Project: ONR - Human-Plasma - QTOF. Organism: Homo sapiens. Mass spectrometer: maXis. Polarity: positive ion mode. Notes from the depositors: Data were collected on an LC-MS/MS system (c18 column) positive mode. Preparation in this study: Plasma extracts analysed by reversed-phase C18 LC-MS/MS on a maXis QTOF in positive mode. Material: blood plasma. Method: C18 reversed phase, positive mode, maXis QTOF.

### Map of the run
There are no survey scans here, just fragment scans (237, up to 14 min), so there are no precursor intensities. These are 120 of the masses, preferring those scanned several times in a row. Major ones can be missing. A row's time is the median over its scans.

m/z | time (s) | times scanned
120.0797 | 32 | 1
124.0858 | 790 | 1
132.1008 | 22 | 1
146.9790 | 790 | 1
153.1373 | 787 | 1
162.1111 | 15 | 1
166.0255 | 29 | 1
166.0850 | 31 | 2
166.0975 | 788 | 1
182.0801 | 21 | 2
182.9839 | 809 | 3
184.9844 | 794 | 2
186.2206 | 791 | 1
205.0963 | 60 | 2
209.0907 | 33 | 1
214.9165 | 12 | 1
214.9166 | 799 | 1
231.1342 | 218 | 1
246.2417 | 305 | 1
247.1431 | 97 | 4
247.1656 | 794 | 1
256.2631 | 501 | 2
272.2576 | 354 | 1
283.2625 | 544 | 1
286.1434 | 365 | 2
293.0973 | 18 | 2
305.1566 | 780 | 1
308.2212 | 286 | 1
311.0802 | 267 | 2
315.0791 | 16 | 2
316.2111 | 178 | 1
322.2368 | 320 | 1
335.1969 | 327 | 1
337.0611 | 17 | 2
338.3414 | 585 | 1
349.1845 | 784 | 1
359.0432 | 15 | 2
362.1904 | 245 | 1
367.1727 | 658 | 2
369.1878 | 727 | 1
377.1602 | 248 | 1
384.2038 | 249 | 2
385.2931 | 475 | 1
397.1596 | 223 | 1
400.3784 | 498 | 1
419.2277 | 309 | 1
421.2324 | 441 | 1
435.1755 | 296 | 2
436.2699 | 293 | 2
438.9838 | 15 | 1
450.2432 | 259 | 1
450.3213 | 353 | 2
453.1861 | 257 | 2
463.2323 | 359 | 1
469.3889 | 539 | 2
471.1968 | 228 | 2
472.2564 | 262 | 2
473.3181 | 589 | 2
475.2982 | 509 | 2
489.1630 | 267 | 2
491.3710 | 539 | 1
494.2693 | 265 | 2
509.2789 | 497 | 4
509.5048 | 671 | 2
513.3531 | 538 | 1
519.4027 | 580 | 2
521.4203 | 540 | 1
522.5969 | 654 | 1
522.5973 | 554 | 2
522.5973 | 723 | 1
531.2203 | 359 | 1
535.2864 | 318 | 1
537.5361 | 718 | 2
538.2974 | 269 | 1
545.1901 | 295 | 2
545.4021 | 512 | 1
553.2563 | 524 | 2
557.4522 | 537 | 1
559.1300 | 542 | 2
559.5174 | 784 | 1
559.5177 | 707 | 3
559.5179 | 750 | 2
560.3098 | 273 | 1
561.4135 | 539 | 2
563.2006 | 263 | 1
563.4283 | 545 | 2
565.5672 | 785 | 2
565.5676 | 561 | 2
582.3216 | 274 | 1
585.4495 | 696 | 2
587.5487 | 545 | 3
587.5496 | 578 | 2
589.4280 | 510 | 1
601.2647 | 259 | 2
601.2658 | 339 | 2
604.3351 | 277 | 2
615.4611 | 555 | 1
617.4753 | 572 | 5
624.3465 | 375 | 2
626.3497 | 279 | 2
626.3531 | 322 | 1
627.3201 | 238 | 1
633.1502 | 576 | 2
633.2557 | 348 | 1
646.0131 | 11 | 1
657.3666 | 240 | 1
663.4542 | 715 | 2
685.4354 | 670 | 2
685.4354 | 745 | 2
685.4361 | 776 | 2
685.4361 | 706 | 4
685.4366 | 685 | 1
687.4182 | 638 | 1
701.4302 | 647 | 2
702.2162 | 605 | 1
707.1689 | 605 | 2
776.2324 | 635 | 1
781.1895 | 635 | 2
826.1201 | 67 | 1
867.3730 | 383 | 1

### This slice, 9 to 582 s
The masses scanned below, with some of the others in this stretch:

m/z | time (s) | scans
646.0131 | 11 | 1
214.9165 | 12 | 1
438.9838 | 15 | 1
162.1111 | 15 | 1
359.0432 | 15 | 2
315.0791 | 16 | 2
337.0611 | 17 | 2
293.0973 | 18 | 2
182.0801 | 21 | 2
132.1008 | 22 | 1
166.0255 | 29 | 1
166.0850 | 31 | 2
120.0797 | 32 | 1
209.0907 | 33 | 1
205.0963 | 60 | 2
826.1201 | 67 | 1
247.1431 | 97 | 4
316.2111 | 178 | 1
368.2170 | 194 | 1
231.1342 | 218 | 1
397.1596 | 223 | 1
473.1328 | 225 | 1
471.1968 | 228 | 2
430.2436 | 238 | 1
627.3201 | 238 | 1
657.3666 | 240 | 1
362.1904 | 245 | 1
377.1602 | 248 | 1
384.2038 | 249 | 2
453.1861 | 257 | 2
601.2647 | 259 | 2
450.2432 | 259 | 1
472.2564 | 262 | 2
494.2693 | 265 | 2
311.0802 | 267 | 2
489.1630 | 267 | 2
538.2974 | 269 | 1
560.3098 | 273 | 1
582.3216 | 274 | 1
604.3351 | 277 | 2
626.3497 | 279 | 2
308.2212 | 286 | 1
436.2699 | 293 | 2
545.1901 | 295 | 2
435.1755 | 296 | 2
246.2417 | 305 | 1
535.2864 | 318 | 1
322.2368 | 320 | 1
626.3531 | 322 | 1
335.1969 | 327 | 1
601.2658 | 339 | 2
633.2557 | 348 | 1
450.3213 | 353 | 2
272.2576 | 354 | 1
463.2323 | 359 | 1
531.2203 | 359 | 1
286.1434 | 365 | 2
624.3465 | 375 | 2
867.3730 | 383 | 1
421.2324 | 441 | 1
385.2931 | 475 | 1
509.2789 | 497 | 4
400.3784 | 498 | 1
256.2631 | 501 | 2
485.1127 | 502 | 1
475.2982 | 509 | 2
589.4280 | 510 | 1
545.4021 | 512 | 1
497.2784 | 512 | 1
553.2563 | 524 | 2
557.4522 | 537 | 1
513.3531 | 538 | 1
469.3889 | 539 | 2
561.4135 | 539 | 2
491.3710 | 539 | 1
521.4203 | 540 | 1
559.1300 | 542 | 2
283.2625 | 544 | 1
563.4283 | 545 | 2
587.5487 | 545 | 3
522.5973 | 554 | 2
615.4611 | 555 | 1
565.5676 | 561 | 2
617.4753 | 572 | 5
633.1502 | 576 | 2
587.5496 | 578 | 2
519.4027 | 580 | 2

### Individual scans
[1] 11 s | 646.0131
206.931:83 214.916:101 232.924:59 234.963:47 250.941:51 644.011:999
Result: Likely inorganic or metal-containing ion.

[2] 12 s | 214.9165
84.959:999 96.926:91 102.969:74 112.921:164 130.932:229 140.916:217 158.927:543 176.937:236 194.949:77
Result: Likely inorganic or metal-containing ion.

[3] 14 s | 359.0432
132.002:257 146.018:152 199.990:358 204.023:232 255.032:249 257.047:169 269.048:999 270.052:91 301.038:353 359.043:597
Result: Ranked ion formulas (unconfirmed): C15H11N4O5S+, score 0.24.

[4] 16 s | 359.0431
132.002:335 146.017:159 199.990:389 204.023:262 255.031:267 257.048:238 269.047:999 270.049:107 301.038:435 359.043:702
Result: Ranked ion formulas (unconfirmed): C15H11N4O5S+, score 0.20.

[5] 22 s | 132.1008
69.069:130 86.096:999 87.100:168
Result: Tentatively Leucine, CC(C)CC(N)C(=O)O or a related isomer (C6H13NO2, [M+H]+).
Annotated peaks:
- m/z 86.096 C5H12N+ (CH2O2 lost)
- m/z 69.069 C5H9+ (CH5NO2 lost)

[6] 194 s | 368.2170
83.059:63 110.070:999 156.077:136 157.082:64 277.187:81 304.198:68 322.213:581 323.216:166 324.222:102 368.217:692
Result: Likely formula C18H29N3O5 ([M+H]+, ion C18H30N3O5+).
Annotated peaks:
- m/z 368.217 precursor
- m/z 322.213 C17H28N3O3+ (CH2O2 lost)
- m/z 304.198 C17H26N3O2+ (CH2O2 + H2O lost)
- m/z 110.070 C5H8N3+
- m/z 83.059 C4H7N2+
Candidates for C18H29N3O5 [M+H]+, with the chance of each:
- O=C(O)CCCCCCCCCCC(=O)NC(Cc1cnc[nH]1)C(=O)O (in silico) 0.21
- other 0.79

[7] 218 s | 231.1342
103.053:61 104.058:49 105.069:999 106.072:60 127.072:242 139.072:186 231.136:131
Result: Likely formula C11H14N6 ([M+H]+, ion C11H15N6+). Likely class: Benzene and substituted derivatives.
Candidates for C11H14N6 [M+H]+, with the chance of each:
- 2-N-[(2-methylphenyl)methyl]-1,3,5-triazine-2,4,6-triamine, Cc1ccccc1CNc1nc(N)nc(N)n1 0.50
- 2-N-[(4-methylphenyl)methyl]-1,3,5-triazine-2,4,6-triamine, Cc1ccc(CNc2nc(N)nc(N)n2)cc1 0.04
- other 0.46

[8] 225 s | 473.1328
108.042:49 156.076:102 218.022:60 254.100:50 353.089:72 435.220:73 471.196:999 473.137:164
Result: Likely formula C18H24N4O9S ([M+H]+, ion C18H25N4O9S+). Some main peaks are unassigned, so the spectrum may be mixed.

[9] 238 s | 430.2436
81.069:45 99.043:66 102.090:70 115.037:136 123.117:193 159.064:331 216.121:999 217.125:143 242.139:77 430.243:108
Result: [M+H]+ of C21H35NO8, probably COC(=O)CCC(=O)OCCN1C(C)(C)CC(OC(=O)CCC(=O)OC)CC1(C)C. Likely class: Carboxylic acids and derivatives.
Annotated peaks:
- m/z 430.243 precursor
- m/z 242.139 C12H20NO4+ (C9H16O4 lost)
- m/z 216.121 C10H18NO4+
- m/z 159.064 C7H11O4+ (*CCOC(=O)CCC(=O)OC)
- m/z 123.117 C9H15+
- m/z 115.037 C5H7O3+ (*C(=O)CCC(=O)OC)
- m/z 102.090 C5H12NO+
- m/z 99.043 C5H7O2+
- m/z 81.069 C6H9+
Candidates for C21H35NO8 [M+H]+, with the chance of each:
- COC(=O)CCC(=O)OCCN1C(C)(C)CC(OC(=O)CCC(=O)OC)CC1(C)C 0.78
- other 0.22

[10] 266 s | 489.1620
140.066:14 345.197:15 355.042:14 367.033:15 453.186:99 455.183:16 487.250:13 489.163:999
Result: Best ion formula, uncertain: C24H31ClNaO7+. A better scan would help confirm this.
Annotated peaks:
- m/z 489.163 precursor
- m/z 453.186 C24H30NaO7+ (HCl lost)

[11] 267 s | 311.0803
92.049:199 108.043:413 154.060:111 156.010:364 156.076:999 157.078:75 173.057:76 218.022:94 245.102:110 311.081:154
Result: [M+H]+ of C12H14N4O4S, probably Sulfadimethoxine, COc1cc(NS(=O)(=O)c2ccc(N)cc2)nc(OC)n1. Likely class: Benzene and substituted derivatives.
Annotated peaks:
- m/z 311.081 precursor
- m/z 245.102 C12H13N4O2+ (H2O2S lost)
- m/z 218.022 C6H8N3O4S+ (*S(=O)(=O)Nc1cc(OC)nc(OC)n1)
- m/z 156.076 C6H10N3O2+ (*Nc1cc(OC)nc(OC)n1)
- m/z 156.010 C6H6NO2S+ (*S(=O)(=O)c1ccc(N)cc1)
- m/z 154.060 C6H8N3O2+ (*Nc1cc(OC)nc(OC)n1)
- m/z 108.043 C6H6NO+
- m/z 92.049 C6H6N+ (*c1ccc(N)cc1)
Candidates for C12H14N4O4S [M+H]+, with the chance of each:
- Sulfadimethoxine, COc1cc(NS(=O)(=O)c2ccc(N)cc2)nc(OC)n1 0.79
- sulphamoprine, COc1cc(OC)nc(NS(=O)(=O)c2ccc(N)cc2)n1 0.09
- Sulfadoxine, COc1ncnc(NS(=O)(=O)c2ccc(N)cc2)c1OC 0.05
- other 0.07

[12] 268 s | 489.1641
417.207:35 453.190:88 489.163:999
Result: Best ion formula, uncertain: C24H31ClNaO7+. A better scan would help confirm this.

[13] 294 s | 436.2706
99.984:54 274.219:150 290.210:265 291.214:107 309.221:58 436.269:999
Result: Likely formula C24H37NO6 ([M+H]+, ion C24H38NO6+). A better scan would help confirm this.
Annotated peaks:
- m/z 436.269 precursor
- m/z 309.221 C22H29O+
- m/z 290.210 C18H28NO2+ (C6H10O4 lost)

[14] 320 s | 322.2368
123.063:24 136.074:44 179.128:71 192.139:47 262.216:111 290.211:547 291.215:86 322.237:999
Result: Tentatively methyl 12-(5-hydroxy-6-methyl-2-pyridinyl)dodecanoate, COC(=O)CCCCCCCCCCCc1ccc(O)c(C)n1 or a related isomer (C19H31NO3, [M+H]+).
Annotated peaks:
- m/z 322.237 precursor
- m/z 290.211 C18H28NO2+ (CH4O lost)
- m/z 262.216 C17H28NO+ (C2H4O2 lost)
- m/z 136.074 C8H10NO+ (C11H22O2 lost)
Candidates for C19H31NO3 [M+H]+, with the chance of each:
- methyl 12-(5-hydroxy-6-methyl-2-pyridinyl)dodecanoate, COC(=O)CCCCCCCCCCCc1ccc(O)c(C)n1 0.27
- other 0.73

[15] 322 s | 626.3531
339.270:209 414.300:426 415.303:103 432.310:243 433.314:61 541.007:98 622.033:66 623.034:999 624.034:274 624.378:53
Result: Likely formula C32H51NO11 ([M+H]+, ion C32H52NO11+). Some main peaks are unassigned, so the spectrum may be mixed.

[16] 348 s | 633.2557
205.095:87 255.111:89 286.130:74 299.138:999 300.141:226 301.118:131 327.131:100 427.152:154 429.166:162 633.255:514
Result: Best ion formula, uncertain: C33H37N4O9+.
Annotated peaks:
- m/z 633.255 precursor
- m/z 427.152 C27H23O5+
- m/z 327.131 C18H19N2O4+
- m/z 286.130 C19H16N3+
- m/z 255.111 C15H15N2O2+
- m/z 205.095 C11H13N2O2+

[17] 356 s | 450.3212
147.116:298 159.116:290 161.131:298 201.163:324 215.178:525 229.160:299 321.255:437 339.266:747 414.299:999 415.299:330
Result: [M+H]+ of C26H43NO5, probably Glycoursodeoxycholic acid, CC(CCC(=O)NCC(=O)O)C1CCC2C3C(O)CC4CC(O)CCC4(C)C3CCC12C. Likely class: Steroids and steroid derivatives.
Annotated peaks:
- m/z 414.299 C26H40NO3+ (2 H2O lost)
- m/z 339.266 C24H35O+
- m/z 321.255 C24H33+
- m/z 215.178 C16H23+
- m/z 201.163 C15H21+
- m/z 161.131 C12H17+
- m/z 159.116 C12H15+
- m/z 147.116 C11H15+
Candidates for C26H43NO5 [M+H]+, with the chance of each:
- Glycoursodeoxycholic acid, CC(CCC(=O)NCC(=O)O)C1CCC2C3C(O)CC4CC(O)CCC4(C)C3CCC12C 0.82
- glycodeoxycholic acid, CC(CCC(=O)NCC(=O)O)C1CCC2C3CCC4CC(O)CCC4(C)C3CC(O)C12C 0.03
- other 0.15

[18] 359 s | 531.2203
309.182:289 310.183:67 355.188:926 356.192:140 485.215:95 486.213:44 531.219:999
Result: Likely formula C26H36O10 ([M+Na]+, ion C26H36NaO10+).

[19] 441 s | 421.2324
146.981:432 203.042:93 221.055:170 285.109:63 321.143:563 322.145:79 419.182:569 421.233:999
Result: Likely formula C18H39O7P ([M+Na]+, ion C18H39NaO7P+). Likely class: Organic phosphoric acids and derivatives.
Annotated peaks:
- m/z 421.233 precursor
- m/z 321.143 C12H27NaO6P+ (C6H12O lost)
- m/z 285.109 C10H22O7P+ (C8H17Na lost)
- m/z 203.042 C6H13NaO4P+
- m/z 146.981 C2H5NaO4P+
Candidates for C18H39O7P [M+Na]+, with the chance of each:
- Tri(butoxyethyl)phosphate, CCCCOCCOP(=O)(OCCOCCCC)OCCOCCCC 0.16
- other 0.84

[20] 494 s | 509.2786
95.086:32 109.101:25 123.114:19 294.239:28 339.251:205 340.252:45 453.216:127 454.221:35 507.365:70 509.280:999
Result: Losses from the precursor: C4H8 to 453.216. By mass alone: 109.101 C8H13+, 95.086 C7H11+.

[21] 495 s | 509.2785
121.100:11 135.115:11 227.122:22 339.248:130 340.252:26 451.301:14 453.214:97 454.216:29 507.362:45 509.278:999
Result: Best ion formula, uncertain: C29H43NaO4P+. Another ion of the same compound would help confirm this.

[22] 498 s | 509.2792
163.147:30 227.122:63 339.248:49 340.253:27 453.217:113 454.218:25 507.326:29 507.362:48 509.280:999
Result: Best ion formula, uncertain: C29H43NaO4P+. Another ion of the same compound would help confirm this.

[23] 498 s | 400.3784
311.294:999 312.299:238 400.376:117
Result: Best ion formula, uncertain: C24H50NO3+.
Annotated peaks:
- m/z 400.376 precursor
- m/z 311.294 C20H39O2+ (C4H11NO lost)
Candidates for C24H50NO3 [M]+, with the chance of each:
- 2-hydroxyethyl-dimethyl-(2-octadecanoyloxyethyl)azanium, CCCCCCCCCCCCCCCCCC(=O)OCC[N+](C)(C)CCO 0.45
- other 0.55

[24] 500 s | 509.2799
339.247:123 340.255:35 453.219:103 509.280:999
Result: Best ion formula, uncertain: C29H43NaO4P+. Another ion of the same compound would help confirm this.

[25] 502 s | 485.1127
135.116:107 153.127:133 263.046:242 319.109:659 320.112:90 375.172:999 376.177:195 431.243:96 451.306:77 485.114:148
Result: By mass alone: 135.116 C10H15+.

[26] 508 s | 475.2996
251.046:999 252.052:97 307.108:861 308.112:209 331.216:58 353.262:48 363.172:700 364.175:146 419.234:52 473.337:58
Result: Likely formula C28H43O4P ([M+H]+, ion C28H44O4P+). Likely class: Organic phosphoric acids and derivatives.
Annotated peaks:
- m/z 419.234 C24H36O4P+ (C4H8 lost)
- m/z 363.172 C20H28O4P+ (C8H16 lost)
- m/z 307.108 C16H20O4P+ (C12H24 lost)

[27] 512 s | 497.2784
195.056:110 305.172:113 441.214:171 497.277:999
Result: Appears at about the same time as scan 26, and together they fit one molecule, C28H43O4P, as [M+H]+ there and [M+Na]+ here. So this ion is probably C28H43NaO4P+.
Annotated peaks:
- m/z 497.277 precursor
- m/z 441.214 C24H35NaO4P+ (C4H8 lost)

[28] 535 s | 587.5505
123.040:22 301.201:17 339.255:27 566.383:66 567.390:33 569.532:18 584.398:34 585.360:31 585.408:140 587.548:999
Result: Best ion formula, uncertain: C36H72N2NaO2+. Another ion of the same compound would help confirm this.

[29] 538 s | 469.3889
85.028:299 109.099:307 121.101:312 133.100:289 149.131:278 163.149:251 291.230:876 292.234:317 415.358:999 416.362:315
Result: Best ion formula, uncertain: C28H53O5+.
Annotated peaks:
- m/z 149.131 C11H17+
- m/z 133.100 C10H13+
- m/z 121.101 C9H13+
- m/z 109.099 C8H13+
- m/z 85.028 C4H5O2+

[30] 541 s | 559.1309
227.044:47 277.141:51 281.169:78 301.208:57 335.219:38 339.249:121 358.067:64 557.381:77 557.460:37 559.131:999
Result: Likely siloxane background ion. A better scan would help confirm this.

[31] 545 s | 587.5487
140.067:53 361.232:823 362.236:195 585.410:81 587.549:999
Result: Composition C36H72N2NaO2+; not identified further. Another ion of the same compound would help confirm this. Some main peaks are unassigned, so the spectrum may be mixed.

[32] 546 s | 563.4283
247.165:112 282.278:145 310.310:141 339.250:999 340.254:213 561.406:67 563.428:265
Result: Best ion formula, uncertain: C32H60NaO6+.

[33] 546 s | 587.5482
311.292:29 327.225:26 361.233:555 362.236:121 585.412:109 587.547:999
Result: Composition C36H72N2NaO2+; not identified further. Another ion of the same compound would help confirm this.

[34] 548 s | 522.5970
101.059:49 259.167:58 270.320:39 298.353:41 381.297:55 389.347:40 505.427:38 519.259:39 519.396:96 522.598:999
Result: Composition C36H76N+; not identified further. A better scan would help confirm this.

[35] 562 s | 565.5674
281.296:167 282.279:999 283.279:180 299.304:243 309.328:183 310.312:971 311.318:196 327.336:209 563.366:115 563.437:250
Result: Composition C36H73N2O2+; not identified further. A better scan would help confirm this.

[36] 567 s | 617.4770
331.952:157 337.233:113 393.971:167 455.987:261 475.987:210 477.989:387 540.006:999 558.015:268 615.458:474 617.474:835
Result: Best ion formula, uncertain: C36H66NaO6+. A better scan would help confirm this. Some main peaks are unassigned, so the spectrum may be mixed.

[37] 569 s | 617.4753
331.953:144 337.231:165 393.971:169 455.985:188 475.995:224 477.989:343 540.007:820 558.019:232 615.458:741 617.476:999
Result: Best ion formula, uncertain: C36H66NaO6+. A better scan would help confirm this.

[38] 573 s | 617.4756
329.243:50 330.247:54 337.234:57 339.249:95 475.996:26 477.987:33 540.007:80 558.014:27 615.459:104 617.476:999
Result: Best ion formula, uncertain: C36H66NaO6+.

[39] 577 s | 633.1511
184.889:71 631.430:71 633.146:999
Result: Likely siloxane background ion. A better scan would help confirm this.

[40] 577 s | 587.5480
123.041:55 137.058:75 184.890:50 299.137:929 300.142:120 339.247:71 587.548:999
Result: Composition C36H72N2NaO2+; not identified further. Another ion of the same compound would help confirm this.

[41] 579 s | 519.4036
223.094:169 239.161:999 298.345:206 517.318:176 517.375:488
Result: Best ion formula, uncertain: C32H55O5+.
Annotated peaks:
- m/z 239.161 C14H23O3+
- m/z 223.094 C12H15O4+

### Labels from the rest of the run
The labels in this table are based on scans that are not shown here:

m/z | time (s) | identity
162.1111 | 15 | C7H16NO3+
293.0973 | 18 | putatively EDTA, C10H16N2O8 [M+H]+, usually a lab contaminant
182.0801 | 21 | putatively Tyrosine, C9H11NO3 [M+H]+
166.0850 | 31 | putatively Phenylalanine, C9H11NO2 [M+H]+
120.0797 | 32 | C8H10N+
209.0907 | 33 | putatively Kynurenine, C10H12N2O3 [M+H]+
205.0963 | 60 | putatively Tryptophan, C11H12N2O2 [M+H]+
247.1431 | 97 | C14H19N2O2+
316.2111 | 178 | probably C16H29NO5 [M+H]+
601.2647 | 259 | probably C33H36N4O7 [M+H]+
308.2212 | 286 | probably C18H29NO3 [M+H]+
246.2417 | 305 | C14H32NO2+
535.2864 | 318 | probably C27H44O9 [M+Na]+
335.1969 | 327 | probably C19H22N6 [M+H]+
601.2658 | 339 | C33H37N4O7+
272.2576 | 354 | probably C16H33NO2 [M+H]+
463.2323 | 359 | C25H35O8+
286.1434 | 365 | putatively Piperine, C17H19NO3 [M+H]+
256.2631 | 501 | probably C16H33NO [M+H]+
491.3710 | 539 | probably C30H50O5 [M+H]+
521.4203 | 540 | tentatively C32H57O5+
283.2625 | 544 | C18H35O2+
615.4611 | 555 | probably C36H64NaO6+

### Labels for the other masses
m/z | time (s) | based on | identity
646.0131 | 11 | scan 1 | probably an inorganic or metal-containing ion
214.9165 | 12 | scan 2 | probably an inorganic or metal-containing ion
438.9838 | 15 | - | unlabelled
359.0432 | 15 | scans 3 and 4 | unlabelled
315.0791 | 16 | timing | probably [M+Na]+ of the molecule that gives 293.0973 (putatively EDTA), usually a lab contaminant
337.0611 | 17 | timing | probably [M+2Na-H]+ of the molecule that gives 293.0973 (putatively EDTA), usually a lab contaminant
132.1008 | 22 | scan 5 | tentatively Leucine or an isomer, C6H13NO2 [M+H]+
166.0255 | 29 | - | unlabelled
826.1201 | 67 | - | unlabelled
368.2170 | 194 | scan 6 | probably C18H29N3O5 [M+H]+
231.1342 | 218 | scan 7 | probably C11H14N6 [M+H]+
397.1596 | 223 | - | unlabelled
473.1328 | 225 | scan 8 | probably C18H24N4O9S [M+H]+ (the spectrum may be mixed)
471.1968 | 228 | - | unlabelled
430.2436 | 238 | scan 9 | likely COC(=O)CCC(=O)OCCN1C(C)(C)CC(OC(=O)CCC(=O)OC)CC1(C)C, C21H35NO8 [M+H]+, usually a lab contaminant
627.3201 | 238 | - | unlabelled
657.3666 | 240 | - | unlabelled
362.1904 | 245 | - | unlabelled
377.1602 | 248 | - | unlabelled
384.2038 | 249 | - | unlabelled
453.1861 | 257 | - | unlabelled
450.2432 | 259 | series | probably a PEG-type polymer or detergent, in a series with steps of C2H4O
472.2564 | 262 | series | probably a PEG-type polymer or detergent, in a series with steps of C2H4O
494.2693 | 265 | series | probably a PEG-type polymer or detergent, in a series with steps of C2H4O
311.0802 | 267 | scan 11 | likely Sulfadimethoxine, C12H14N4O4S [M+H]+, often an added standard
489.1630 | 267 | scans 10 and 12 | tentatively C24H31ClNaO7+
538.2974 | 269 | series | probably a PEG-type polymer or detergent, in a series with steps of C2H4O
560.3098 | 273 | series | probably a PEG-type polymer or detergent, in a series with steps of C2H4O
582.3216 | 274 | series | probably a PEG-type polymer or detergent, in a series with steps of C2H4O
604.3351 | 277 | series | probably a PEG-type polymer or detergent, in a series with steps of C2H4O
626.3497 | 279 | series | probably a PEG-type polymer or detergent, in a series with steps of C2H4O
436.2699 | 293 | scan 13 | probably C24H37NO6 [M+H]+
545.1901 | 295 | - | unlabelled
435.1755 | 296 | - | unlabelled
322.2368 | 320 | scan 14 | tentatively methyl 12-(5-hydroxy-6-methyl-2-pyridinyl)dodecanoate or an isomer, C19H31NO3 [M+H]+
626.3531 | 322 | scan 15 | probably C32H51NO11 [M+H]+ (the spectrum may be mixed)
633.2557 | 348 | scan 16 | tentatively C33H37N4O9+
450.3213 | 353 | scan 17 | likely Glycoursodeoxycholic acid, C26H43NO5 [M+H]+
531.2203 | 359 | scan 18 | probably C26H36O10 [M+Na]+
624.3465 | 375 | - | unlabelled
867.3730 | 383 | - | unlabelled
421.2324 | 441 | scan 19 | probably C18H39O7P [M+Na]+
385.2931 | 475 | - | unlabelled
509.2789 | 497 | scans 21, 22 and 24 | tentatively C29H43NaO4P+
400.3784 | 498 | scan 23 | tentatively C24H50NO3+
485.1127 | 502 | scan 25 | unlabelled
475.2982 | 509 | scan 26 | probably C28H43O4P [M+H]+
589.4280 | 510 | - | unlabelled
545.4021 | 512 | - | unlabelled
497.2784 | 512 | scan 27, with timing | probably [M+Na]+ of the molecule that gives 475.2982 (C28H43O4P)
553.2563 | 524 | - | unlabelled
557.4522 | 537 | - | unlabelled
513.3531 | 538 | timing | probably [M+Na]+ of the molecule that gives 491.3710 (C30H50O5)
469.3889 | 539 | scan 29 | tentatively C28H53O5+
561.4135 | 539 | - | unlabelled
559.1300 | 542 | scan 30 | probably a siloxane background ion
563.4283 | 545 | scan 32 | tentatively C32H60NaO6+
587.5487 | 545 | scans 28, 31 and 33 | tentatively C36H72N2NaO2+
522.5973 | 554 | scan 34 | probably C36H76N+
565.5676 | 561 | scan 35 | probably C36H73N2O2+
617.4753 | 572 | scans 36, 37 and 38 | tentatively C36H66NaO6+ (the spectrum may be mixed)
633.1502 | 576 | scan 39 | probably a siloxane background ion
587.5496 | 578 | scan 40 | probably C36H72N2NaO2+
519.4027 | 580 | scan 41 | tentatively C32H55O5+

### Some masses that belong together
- At 18 s, 3 masses probably come from one molecule, putatively EDTA (C10H16N2O8), usually a lab contaminant: 293.0973 [M+H]+, 315.0791 [M+Na]+ and 337.0611 [M+2Na-H]+.
- At 509 s, 2 masses probably come from one molecule, C28H43O4P: 475.2982 [M+H]+ and 497.2784 [M+Na]+.
- At 539 s, 2 masses probably come from one molecule, C30H50O5: 491.3710 [M+H]+ and 513.3531 [M+Na]+.